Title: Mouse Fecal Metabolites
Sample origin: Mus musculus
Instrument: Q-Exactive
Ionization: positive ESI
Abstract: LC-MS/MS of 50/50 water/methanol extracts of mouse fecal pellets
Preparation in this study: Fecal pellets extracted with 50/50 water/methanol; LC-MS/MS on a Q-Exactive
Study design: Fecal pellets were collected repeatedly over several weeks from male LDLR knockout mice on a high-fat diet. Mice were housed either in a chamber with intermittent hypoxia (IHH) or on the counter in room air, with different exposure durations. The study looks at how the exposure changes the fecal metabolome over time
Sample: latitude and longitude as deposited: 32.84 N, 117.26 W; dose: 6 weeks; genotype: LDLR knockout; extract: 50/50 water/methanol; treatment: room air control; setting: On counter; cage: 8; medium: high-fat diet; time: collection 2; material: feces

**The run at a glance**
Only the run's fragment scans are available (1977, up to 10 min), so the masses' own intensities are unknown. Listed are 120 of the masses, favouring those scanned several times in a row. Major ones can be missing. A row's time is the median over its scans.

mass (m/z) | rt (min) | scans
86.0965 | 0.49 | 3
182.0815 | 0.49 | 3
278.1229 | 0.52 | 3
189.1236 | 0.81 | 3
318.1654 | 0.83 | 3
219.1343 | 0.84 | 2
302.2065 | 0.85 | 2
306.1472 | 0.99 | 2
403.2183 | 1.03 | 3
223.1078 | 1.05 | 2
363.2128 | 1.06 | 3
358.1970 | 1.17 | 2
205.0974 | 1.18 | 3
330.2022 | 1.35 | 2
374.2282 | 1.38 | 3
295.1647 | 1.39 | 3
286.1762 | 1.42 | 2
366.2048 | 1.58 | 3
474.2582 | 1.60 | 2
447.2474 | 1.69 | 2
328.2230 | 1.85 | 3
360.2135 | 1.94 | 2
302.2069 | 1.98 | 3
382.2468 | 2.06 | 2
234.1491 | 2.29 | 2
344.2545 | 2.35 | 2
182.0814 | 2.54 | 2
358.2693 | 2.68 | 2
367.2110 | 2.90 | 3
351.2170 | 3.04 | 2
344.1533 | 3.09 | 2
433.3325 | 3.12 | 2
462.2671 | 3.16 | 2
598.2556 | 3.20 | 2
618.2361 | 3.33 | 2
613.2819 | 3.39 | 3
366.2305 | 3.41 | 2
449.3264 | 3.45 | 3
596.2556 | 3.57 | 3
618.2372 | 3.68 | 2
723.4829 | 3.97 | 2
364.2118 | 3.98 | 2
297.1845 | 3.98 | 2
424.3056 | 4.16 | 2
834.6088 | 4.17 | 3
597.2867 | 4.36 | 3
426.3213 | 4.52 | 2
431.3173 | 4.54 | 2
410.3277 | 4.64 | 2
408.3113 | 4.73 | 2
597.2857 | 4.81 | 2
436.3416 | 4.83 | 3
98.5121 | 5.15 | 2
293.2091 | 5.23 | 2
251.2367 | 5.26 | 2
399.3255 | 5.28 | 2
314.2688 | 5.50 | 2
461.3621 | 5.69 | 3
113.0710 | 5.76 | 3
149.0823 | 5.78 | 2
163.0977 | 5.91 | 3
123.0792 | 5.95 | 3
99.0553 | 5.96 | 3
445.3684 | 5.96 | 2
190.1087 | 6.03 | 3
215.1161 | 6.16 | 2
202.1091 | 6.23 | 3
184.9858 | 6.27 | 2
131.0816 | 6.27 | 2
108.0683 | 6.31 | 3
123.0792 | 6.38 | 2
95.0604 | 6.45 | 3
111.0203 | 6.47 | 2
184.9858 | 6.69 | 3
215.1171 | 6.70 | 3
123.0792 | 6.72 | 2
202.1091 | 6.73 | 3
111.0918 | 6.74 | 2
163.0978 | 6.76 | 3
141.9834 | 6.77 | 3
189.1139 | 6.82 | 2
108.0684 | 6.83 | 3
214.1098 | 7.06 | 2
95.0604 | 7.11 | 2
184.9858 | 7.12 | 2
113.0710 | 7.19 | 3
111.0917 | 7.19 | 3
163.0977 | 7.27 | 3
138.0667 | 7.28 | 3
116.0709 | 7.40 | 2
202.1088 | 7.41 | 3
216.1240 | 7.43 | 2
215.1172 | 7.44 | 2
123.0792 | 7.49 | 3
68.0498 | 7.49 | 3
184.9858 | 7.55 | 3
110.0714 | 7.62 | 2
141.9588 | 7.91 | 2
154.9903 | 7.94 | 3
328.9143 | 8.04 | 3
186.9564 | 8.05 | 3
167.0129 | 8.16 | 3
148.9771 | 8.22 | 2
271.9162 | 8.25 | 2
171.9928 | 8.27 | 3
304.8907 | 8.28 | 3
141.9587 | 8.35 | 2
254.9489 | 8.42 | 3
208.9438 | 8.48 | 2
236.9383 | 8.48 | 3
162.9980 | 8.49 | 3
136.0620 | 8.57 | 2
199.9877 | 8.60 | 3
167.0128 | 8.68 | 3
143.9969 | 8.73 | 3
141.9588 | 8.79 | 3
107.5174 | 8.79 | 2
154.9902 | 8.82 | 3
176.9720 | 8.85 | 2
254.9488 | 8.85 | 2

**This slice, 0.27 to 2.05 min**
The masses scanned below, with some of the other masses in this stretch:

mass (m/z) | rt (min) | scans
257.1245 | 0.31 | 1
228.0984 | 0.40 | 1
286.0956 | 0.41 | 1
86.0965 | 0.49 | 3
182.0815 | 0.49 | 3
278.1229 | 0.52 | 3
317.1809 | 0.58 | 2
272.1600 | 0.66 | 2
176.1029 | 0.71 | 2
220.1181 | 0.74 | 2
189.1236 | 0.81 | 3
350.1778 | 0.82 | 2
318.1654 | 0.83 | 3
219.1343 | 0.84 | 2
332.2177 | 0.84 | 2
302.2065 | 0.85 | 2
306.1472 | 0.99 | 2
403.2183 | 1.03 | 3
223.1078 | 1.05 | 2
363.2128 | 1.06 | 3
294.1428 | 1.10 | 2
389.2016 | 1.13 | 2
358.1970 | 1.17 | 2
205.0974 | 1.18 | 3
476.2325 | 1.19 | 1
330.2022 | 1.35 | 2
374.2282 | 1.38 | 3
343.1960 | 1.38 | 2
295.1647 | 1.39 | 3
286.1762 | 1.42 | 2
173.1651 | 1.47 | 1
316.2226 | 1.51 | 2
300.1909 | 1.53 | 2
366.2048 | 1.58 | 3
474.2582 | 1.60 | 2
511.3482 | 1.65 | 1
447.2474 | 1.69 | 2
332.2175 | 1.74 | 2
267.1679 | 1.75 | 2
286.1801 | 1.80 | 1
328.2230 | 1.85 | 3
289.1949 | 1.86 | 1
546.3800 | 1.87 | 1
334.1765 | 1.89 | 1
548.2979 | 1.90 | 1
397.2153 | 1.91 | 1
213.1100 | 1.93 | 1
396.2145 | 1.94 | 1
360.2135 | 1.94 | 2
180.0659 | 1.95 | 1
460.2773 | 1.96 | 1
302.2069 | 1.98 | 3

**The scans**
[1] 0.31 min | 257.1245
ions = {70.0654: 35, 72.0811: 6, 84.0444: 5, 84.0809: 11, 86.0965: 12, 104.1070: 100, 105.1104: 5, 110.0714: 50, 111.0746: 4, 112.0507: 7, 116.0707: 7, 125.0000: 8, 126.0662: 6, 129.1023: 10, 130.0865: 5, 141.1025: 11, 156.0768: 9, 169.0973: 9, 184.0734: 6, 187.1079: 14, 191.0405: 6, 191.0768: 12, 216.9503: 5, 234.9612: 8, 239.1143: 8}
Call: Ion C10H17N4O4+, likely [M+H]+ of C10H16N4O4; structure open. Confidence 0.87. Class: Carboxylic acids and derivatives.
Assigned peaks:
239.1143 C10H15N4O3+
191.0768 C5H11N4O4+
187.1079 C8H15N2O3+
169.0973 C8H13N2O2+
156.0768 C6H10N3O2+
141.1025 C7H13N2O+
130.0865 C6H12NO2+
129.1023 C6H13N2O+
126.0662 C5H8N3O+
116.0707 C5H10NO2+
112.0507 C4H6N3O+
110.0714 C5H8N3+
104.1070 C5H14NO+
86.0965 C5H12N+
84.0809 C5H10N+
84.0444 C4H6NO+
72.0811 C4H10N+
70.0654 C4H8N+
Chance of each structure for C10H16N4O4 [M+H]+:
Histidylthreonine, CC(O)C(NC(=O)C(N)Cc1c[nH]cn1)C(=O)O (0.44)
none of these (0.56)

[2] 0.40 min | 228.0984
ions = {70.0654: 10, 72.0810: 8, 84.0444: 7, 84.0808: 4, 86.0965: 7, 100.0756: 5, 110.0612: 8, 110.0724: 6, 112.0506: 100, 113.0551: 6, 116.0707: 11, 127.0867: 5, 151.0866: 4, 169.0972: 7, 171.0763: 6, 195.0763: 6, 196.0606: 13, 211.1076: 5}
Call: Tentatively Deoxycytidine, N=c1ccn(C2CC(O)C(CO)O2)c(O)n1 (C9H13N3O4, [M+H]+). Confidence 0.66.
Assigned peaks:
171.0763 C7H11N2O3+
169.0972 C8H13N2O2+
151.0866 C8H11N2O+
127.0867 C6H11N2O+
116.0707 C5H10NO2+
112.0506 C4H6N3O+
100.0756 C5H10NO+
86.0965 C5H12N+
84.0808 C5H10N+
84.0444 C4H6NO+
72.0810 C4H10N+
70.0654 C4H8N+
Chance of each structure for C9H13N3O4 [M+H]+:
Deoxycytidine, N=c1ccn(C2CC(O)C(CO)O2)c(O)n1 (0.66)
Pentopyranine-C, N=c1ccn(C2OCC(O)CC2O)c(O)n1 (0.04)
O=c1nccc(NC2CC(O)C(CO)O2)[nH]1 (0.03)
none of these (0.27)

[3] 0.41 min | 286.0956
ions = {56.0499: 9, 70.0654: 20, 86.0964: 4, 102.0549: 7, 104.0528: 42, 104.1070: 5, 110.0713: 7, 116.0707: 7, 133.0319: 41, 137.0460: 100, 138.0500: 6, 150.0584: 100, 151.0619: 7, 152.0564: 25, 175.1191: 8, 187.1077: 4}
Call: Small ions: 116.0707 C5H10NO2+, 102.0549 C4H8NO2+, 70.0654 C4H8N+, 56.0499 C3H6N+. Possible markers: 70.0654 (proline immonium).

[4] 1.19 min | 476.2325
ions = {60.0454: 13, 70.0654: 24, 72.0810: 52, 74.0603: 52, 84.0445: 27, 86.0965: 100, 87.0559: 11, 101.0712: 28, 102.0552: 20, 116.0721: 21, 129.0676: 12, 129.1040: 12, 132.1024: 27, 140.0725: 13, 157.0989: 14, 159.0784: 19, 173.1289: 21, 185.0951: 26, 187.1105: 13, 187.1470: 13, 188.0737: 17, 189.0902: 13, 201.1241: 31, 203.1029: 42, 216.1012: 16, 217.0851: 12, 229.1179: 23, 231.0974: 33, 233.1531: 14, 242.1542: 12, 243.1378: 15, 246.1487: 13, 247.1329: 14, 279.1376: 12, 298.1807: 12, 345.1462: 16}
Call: Ion formula probably C19H34N5O9+. Confidence 0.53.
Assigned peaks:
345.1462 C18H21N2O5+
298.1807 C17H22N4O+•
279.1376 C17H17N3O+•
247.1329 C15H19O3+
246.1487 C15H20NO2+
243.1378 C16H19O2+
242.1542 C16H20NO+
233.1531 C15H21O2+
231.0974 C9H15N2O5+
229.1179 C10H17N2O4+
217.0851 C13H13O3+
216.1012 C13H14NO2+
203.1029 C8H15N2O4+
201.1241 C9H17N2O3+
189.0902 C12H13O2+
187.1105 C11H13N3+•
173.1289 C8H17N2O2+
159.0784 C9H9N3+•
132.1024 C6H14NO2+
102.0552 C4H8NO2+
101.0712 C4H9N2O+
87.0559 C3H7N2O+
86.0965 C5H12N+
84.0445 C4H6NO+
74.0603 C3H8NO+
72.0810 C4H10N+
70.0654 C4H8N+
60.0454 C2H6NO+

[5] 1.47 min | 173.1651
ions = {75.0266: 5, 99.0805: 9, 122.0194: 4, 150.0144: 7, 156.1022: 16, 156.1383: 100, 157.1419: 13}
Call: Ion C9H21N2O+, likely [M+H]+ of C9H20N2O; structure open. Confidence 0.85.
Assigned peaks:
156.1383 C9H18NO+
99.0805 C6H11O+
Chance of each structure for C9H20N2O [M+H]+:
N-(3-aminopropyl)hexanamide, CCCCCC(=O)NCCCN (in silico) (0.13)
N-(3-aminopropyl)-2,3-dimethylbutanamide, CC(C)C(C)C(=O)NCCCN (0.05)
N-(3-aminopropyl)-3-methylpentanamide, CCC(C)CC(=O)NCCCN (0.03)
none of these (0.79)

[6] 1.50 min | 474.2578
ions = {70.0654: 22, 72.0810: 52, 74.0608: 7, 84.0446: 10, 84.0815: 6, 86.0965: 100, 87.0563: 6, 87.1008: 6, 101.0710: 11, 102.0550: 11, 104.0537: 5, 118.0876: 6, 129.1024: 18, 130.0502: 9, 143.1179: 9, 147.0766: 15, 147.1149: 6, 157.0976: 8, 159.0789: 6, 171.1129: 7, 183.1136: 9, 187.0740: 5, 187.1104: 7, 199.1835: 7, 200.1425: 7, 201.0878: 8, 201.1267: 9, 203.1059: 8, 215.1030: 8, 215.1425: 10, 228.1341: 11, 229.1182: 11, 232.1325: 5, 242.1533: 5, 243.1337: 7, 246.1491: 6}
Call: Ion C20H36N5O8+, likely [M+H]+ of C20H35N5O8; structure open. This scan alone may not settle the call. Confidence 0.82.
Assigned peaks:
246.1491 C15H20NO2+
243.1337 C11H19N2O4+
242.1533 C16H20NO+
232.1325 C14H18NO2+
229.1182 C10H17N2O4+
228.1341 C10H18N3O3+
215.1425 C15H19O+
215.1030 C9H15N2O4+
203.1059 C13H15O2+
201.1267 C14H17O+
201.0878 C8H13N2O4+
200.1425 C14H18N+
183.1136 C9H15N2O2+
171.1129 C8H15N2O2+
157.0976 C7H13N2O2+
147.0766 C5H11N2O3+
143.1179 C7H15N2O+
130.0502 C5H8NO3+
129.1024 C6H13N2O+
102.0550 C4H8NO2+
101.0710 C4H9N2O+
87.0563 C3H7N2O+
86.0965 C5H12N+
84.0815 C5H10N+
84.0446 C4H6NO+
74.0608 C3H8NO+
72.0810 C4H10N+
70.0654 C4H8N+

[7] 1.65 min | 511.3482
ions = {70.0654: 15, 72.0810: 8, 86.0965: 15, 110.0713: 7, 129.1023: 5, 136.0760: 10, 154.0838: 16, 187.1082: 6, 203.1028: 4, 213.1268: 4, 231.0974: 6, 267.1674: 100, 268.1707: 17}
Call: [2M+Na]+ of C12H24N2O3; a weak lead is Leucylleucine, CC(C)CC(N)C(=O)NC(CC(C)C)C(=O)O or something close to it. Confidence 0.51. Class: Carboxylic acids and derivatives. This ion alone may not settle the call.
Assigned peaks:
231.0974 C9H15N2O5+
213.1268 C15H17O+
203.1028 C8H15N2O4+
187.1082 C8H15N2O3+
154.0838 C6H13NNaO2+
136.0760 C8H10NO+
129.1023 C6H13N2O+
110.0713 C5H8N3+
86.0965 C5H12N+
72.0810 C4H10N+
70.0654 C4H8N+

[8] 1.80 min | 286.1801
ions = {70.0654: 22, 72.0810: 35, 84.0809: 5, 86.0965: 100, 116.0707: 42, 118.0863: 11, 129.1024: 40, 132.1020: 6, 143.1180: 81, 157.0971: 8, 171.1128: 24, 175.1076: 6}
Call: Small ions: 116.0707 C5H10NO2+, 86.0965 C5H12N+, 84.0809 C5H10N+, 72.0810 C4H10N+, 70.0654 C4H8N+. Possible markers: 86.0965 (leucine or isoleucine immonium), 70.0654 (proline immonium).

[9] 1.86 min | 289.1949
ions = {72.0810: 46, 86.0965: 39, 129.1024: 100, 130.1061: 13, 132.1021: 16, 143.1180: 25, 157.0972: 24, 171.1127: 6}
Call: Ion C13H26N3O4+, likely [M+H]+ of C13H25N3O4; structure open. What was isolated is the M+1 isotope of that ion. Confidence 0.76.

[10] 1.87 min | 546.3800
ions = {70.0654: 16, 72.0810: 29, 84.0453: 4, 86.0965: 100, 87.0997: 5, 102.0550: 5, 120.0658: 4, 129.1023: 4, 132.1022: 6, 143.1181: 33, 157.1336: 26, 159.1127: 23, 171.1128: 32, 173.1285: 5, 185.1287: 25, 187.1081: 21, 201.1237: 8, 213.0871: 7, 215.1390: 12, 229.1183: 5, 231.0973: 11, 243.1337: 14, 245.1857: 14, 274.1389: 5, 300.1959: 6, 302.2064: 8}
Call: Small ions: 132.1022 C6H14NO2+, 86.0965 C5H12N+, 72.0810 C4H10N+, 70.0654 C4H8N+. Possible markers: 86.0965 (leucine or isoleucine immonium), 70.0654 (proline immonium).

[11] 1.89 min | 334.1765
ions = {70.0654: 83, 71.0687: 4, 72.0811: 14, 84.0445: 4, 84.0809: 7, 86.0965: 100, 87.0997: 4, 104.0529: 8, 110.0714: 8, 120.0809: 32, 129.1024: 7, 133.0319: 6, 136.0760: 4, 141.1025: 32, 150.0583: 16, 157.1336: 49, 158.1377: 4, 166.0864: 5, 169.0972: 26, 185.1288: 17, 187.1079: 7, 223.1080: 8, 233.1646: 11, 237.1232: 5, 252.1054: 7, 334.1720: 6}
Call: Ion formula probably C17H24N3O4+. Confidence 0.64.
Assigned peaks:
237.1232 C12H17N2O3+
233.1646 C14H21N2O+
223.1080 C11H15N2O3+
187.1079 C8H15N2O3+
185.1288 C9H17N2O2+
169.0972 C8H13N2O2+
166.0864 C9H12NO2+
157.1336 C8H17N2O+
141.1025 C7H13N2O+
136.0760 C8H10NO+
129.1024 C6H13N2O+
120.0809 C8H10N+
110.0714 C5H8N3+
86.0965 C5H12N+
84.0809 C5H10N+
84.0445 C4H6NO+
72.0811 C4H10N+
70.0654 C4H8N+

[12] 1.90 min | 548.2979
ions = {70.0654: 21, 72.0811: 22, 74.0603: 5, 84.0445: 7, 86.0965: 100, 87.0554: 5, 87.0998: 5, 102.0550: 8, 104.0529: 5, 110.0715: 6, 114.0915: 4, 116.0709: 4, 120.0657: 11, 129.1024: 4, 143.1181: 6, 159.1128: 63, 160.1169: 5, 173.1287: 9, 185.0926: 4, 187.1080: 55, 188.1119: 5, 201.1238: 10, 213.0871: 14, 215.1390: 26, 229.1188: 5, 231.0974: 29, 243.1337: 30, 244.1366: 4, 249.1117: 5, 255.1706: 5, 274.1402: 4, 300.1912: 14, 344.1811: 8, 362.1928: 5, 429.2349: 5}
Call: Ion formula probably C26H47NO9P+. The call may need more than this one scan.

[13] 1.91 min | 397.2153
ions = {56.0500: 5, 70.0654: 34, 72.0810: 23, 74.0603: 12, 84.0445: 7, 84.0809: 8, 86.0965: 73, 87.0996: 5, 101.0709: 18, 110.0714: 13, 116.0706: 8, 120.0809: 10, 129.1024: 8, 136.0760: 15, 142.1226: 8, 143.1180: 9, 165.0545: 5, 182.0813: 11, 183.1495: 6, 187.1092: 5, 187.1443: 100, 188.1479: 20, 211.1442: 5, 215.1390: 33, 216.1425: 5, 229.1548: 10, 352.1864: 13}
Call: Tentative formulas, best first: C20H33N2O4S+ 0.33. Small ions: 136.0760 C8H10NO+, 120.0809 C8H10N+, 116.0706 C5H10NO2+, 101.0709 C4H9N2O+, 86.0965 C5H12N+, 84.0809 C5H10N+, 84.0445 C4H6NO+, 74.0603 C3H8NO+, 72.0810 C4H10N+, 70.0654 C4H8N+, 56.0500 C3H6N+. Possible markers: 136.0760 (tyrosine immonium), 86.0965 (leucine or isoleucine immonium), 70.0654 (proline immonium).

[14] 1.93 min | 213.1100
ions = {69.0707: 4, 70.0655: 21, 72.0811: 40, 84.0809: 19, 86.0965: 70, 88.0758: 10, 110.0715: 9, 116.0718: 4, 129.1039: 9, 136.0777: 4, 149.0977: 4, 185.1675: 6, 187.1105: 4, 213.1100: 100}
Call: Small ions: 88.0758 C4H10NO+, 84.0809 C5H10N+, 72.0811 C4H10N+, 70.0655 C4H8N+, 69.0707 C5H9+. Possible markers: 84.0809 (lysine or pipecolate immonium), 70.0655 (proline immonium).

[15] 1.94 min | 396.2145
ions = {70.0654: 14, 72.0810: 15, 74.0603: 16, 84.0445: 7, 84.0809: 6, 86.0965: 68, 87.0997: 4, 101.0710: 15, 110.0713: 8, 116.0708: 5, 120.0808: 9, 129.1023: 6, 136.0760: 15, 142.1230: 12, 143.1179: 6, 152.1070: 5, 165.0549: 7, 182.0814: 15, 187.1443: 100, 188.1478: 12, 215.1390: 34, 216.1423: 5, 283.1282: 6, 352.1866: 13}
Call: Ion C19H30N3O6+, likely [M+H]+ of C19H29N3O6; structure open. Confidence 0.98. Class: Polypeptides.
Assigned peaks:
352.1866 C17H26N3O5+
283.1282 C13H19N2O5+
215.1390 C10H19N2O3+
187.1443 C9H19N2O2+
182.0814 C9H12NO3+
165.0549 C9H9O3+
152.1070 C9H14NO+
143.1179 C7H15N2O+
142.1230 C8H16NO+
136.0760 C8H10NO+
129.1023 C6H13N2O+
120.0808 C8H10N+
116.0708 C5H10NO2+
110.0713 C5H8N3+
101.0710 C4H9N2O+
86.0965 C5H12N+
84.0809 C5H10N+
84.0445 C4H6NO+
74.0603 C3H8NO+
72.0810 C4H10N+
70.0654 C4H8N+
Chance of each structure for C19H29N3O6 [M+H]+:
Thr-Leu-Tyr, CC(C)CC(NC(=O)C(N)C(C)O)C(=O)NC(Cc1ccc(O)cc1)C(=O)O (0.27)
Thr-Ile-Tyr, CCC(C)C(NC(=O)C(N)C(C)O)C(=O)NC(Cc1ccc(O)cc1)C(=O)O (0.11)
none of these (0.62)

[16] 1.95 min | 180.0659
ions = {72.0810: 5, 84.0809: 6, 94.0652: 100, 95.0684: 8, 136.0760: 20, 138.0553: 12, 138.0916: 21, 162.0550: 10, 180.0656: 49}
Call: [M+H]+ of C9H9NO3, probably 4-Acetamidobenzoic acid, CC(=O)Nc1ccc(C(=O)O)cc1. Confidence 0.89. Class: Benzene and substituted derivatives.
Assigned peaks:
180.0656 C9H10NO3+ (precursor)
162.0550 C9H8NO2+
138.0553 C7H8NO2+
136.0760 C8H10NO+
94.0652 C6H8N+
Chance of each structure for C9H9NO3 [M+H]+:
4-Acetamidobenzoic acid, CC(=O)Nc1ccc(C(=O)O)cc1 (0.89)
none of these (0.11)

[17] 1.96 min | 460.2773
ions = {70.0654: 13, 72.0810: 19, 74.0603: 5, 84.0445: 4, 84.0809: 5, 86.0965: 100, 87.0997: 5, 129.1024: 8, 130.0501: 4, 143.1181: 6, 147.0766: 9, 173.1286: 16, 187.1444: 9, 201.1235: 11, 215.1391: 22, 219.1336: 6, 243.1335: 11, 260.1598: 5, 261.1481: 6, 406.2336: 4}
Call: Ion C20H38N5O7+, likely [M+H]+ of C20H37N5O7; structure open. This scan alone may not settle the call. Confidence 0.91.
Assigned peaks:
260.1598 C11H22N3O4+
243.1335 C11H19N2O4+
219.1336 C9H19N2O4+
215.1391 C10H19N2O3+
201.1235 C9H17N2O3+
187.1444 C9H19N2O2+
173.1286 C8H17N2O2+
147.0766 C5H11N2O3+
143.1181 C7H15N2O+
130.0501 C5H8NO3+
129.1024 C6H13N2O+
86.0965 C5H12N+
84.0809 C5H10N+
84.0445 C4H6NO+
74.0603 C3H8NO+
72.0810 C4H10N+
70.0654 C4H8N+

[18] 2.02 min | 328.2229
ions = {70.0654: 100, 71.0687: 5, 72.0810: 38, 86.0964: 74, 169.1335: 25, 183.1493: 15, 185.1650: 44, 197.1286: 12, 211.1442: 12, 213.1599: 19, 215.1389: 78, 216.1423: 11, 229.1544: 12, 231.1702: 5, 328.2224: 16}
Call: Ion C16H30N3O4+, likely [M+H]+ of C16H29N3O4; structure open. Confidence 0.99.
Assigned peaks:
328.2224 C16H30N3O4+ (precursor)
231.1702 C11H23N2O3+
229.1544 C11H21N2O3+
215.1389 C10H19N2O3+
213.1599 C11H21N2O2+
211.1442 C11H19N2O2+
197.1286 C10H17N2O2+
185.1650 C10H21N2O+
183.1493 C10H19N2O+
169.1335 C9H17N2O+
86.0964 C5H12N+
72.0810 C4H10N+
70.0654 C4H8N+
Chance of each structure for C16H29N3O4 [M+H]+:
Ile-Pro-Val, CCC(C)C(N)C(=O)N1CCCC1C(=O)NC(C(=O)O)C(C)C (0.28)
Leu-Pro-Val, CC(C)CC(N)C(=O)N1CCCC1C(=O)NC(C(=O)O)C(C)C (0.10)
CCC(C)C(NC(=O)C1CCCN1C(=O)C(N)C(C)C)C(=O)O (0.03)
none of these (0.59)

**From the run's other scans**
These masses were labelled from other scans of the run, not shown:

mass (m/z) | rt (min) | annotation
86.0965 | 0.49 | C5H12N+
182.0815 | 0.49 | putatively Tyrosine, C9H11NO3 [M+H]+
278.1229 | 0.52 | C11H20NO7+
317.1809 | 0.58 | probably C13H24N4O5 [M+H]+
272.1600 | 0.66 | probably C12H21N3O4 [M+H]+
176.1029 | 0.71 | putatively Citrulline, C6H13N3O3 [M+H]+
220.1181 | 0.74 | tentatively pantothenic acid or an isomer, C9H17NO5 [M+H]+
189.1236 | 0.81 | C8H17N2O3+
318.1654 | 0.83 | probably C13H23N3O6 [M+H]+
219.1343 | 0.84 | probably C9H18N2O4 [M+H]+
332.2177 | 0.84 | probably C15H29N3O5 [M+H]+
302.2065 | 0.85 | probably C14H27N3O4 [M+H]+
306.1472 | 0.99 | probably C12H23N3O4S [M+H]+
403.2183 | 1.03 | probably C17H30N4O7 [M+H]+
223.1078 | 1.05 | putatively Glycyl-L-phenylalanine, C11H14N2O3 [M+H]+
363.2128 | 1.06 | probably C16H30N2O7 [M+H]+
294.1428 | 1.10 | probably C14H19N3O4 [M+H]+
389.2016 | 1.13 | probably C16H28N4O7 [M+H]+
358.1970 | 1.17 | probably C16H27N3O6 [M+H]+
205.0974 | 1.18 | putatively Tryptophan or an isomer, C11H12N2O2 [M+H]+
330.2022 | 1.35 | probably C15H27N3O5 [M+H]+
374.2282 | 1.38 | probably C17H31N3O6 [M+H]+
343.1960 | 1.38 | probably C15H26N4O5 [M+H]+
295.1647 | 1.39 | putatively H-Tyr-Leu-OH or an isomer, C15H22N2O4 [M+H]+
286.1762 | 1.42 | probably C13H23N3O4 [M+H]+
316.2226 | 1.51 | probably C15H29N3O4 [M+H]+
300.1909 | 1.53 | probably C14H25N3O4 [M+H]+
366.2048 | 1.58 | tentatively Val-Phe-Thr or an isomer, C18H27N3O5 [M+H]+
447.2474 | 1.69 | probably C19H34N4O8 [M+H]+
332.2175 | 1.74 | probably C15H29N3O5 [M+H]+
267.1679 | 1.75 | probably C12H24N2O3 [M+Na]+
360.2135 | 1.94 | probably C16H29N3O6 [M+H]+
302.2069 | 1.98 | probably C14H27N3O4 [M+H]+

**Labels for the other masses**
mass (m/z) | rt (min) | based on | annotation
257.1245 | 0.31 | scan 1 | probably C10H16N4O4 [M+H]+
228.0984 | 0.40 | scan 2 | tentatively Deoxycytidine, C9H13N3O4 [M+H]+
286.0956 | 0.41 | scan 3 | no label
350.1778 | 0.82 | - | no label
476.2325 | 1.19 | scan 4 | tentatively C19H34N5O9+
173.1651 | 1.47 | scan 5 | probably C9H20N2O [M+H]+
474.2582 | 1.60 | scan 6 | probably C20H35N5O8 [M+H]+
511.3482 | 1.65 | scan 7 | tentatively Leucylleucine or an isomer, C12H24N2O3 [2M+Na]+
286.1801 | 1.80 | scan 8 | no label
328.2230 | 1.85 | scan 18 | probably C16H29N3O4 [M+H]+
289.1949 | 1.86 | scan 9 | perhaps an isotope peak of C13H26N3O4+
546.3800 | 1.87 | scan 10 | no label
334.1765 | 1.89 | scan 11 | tentatively C17H24N3O4+
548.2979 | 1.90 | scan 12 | tentatively C26H47NO9P+
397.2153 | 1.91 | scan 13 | no label
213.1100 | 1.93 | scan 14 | no label
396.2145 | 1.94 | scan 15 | probably C19H29N3O6 [M+H]+
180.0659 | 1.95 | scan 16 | likely 4-Acetamidobenzoic acid, C9H9NO3 [M+H]+
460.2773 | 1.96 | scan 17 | probably C20H37N5O7 [M+H]+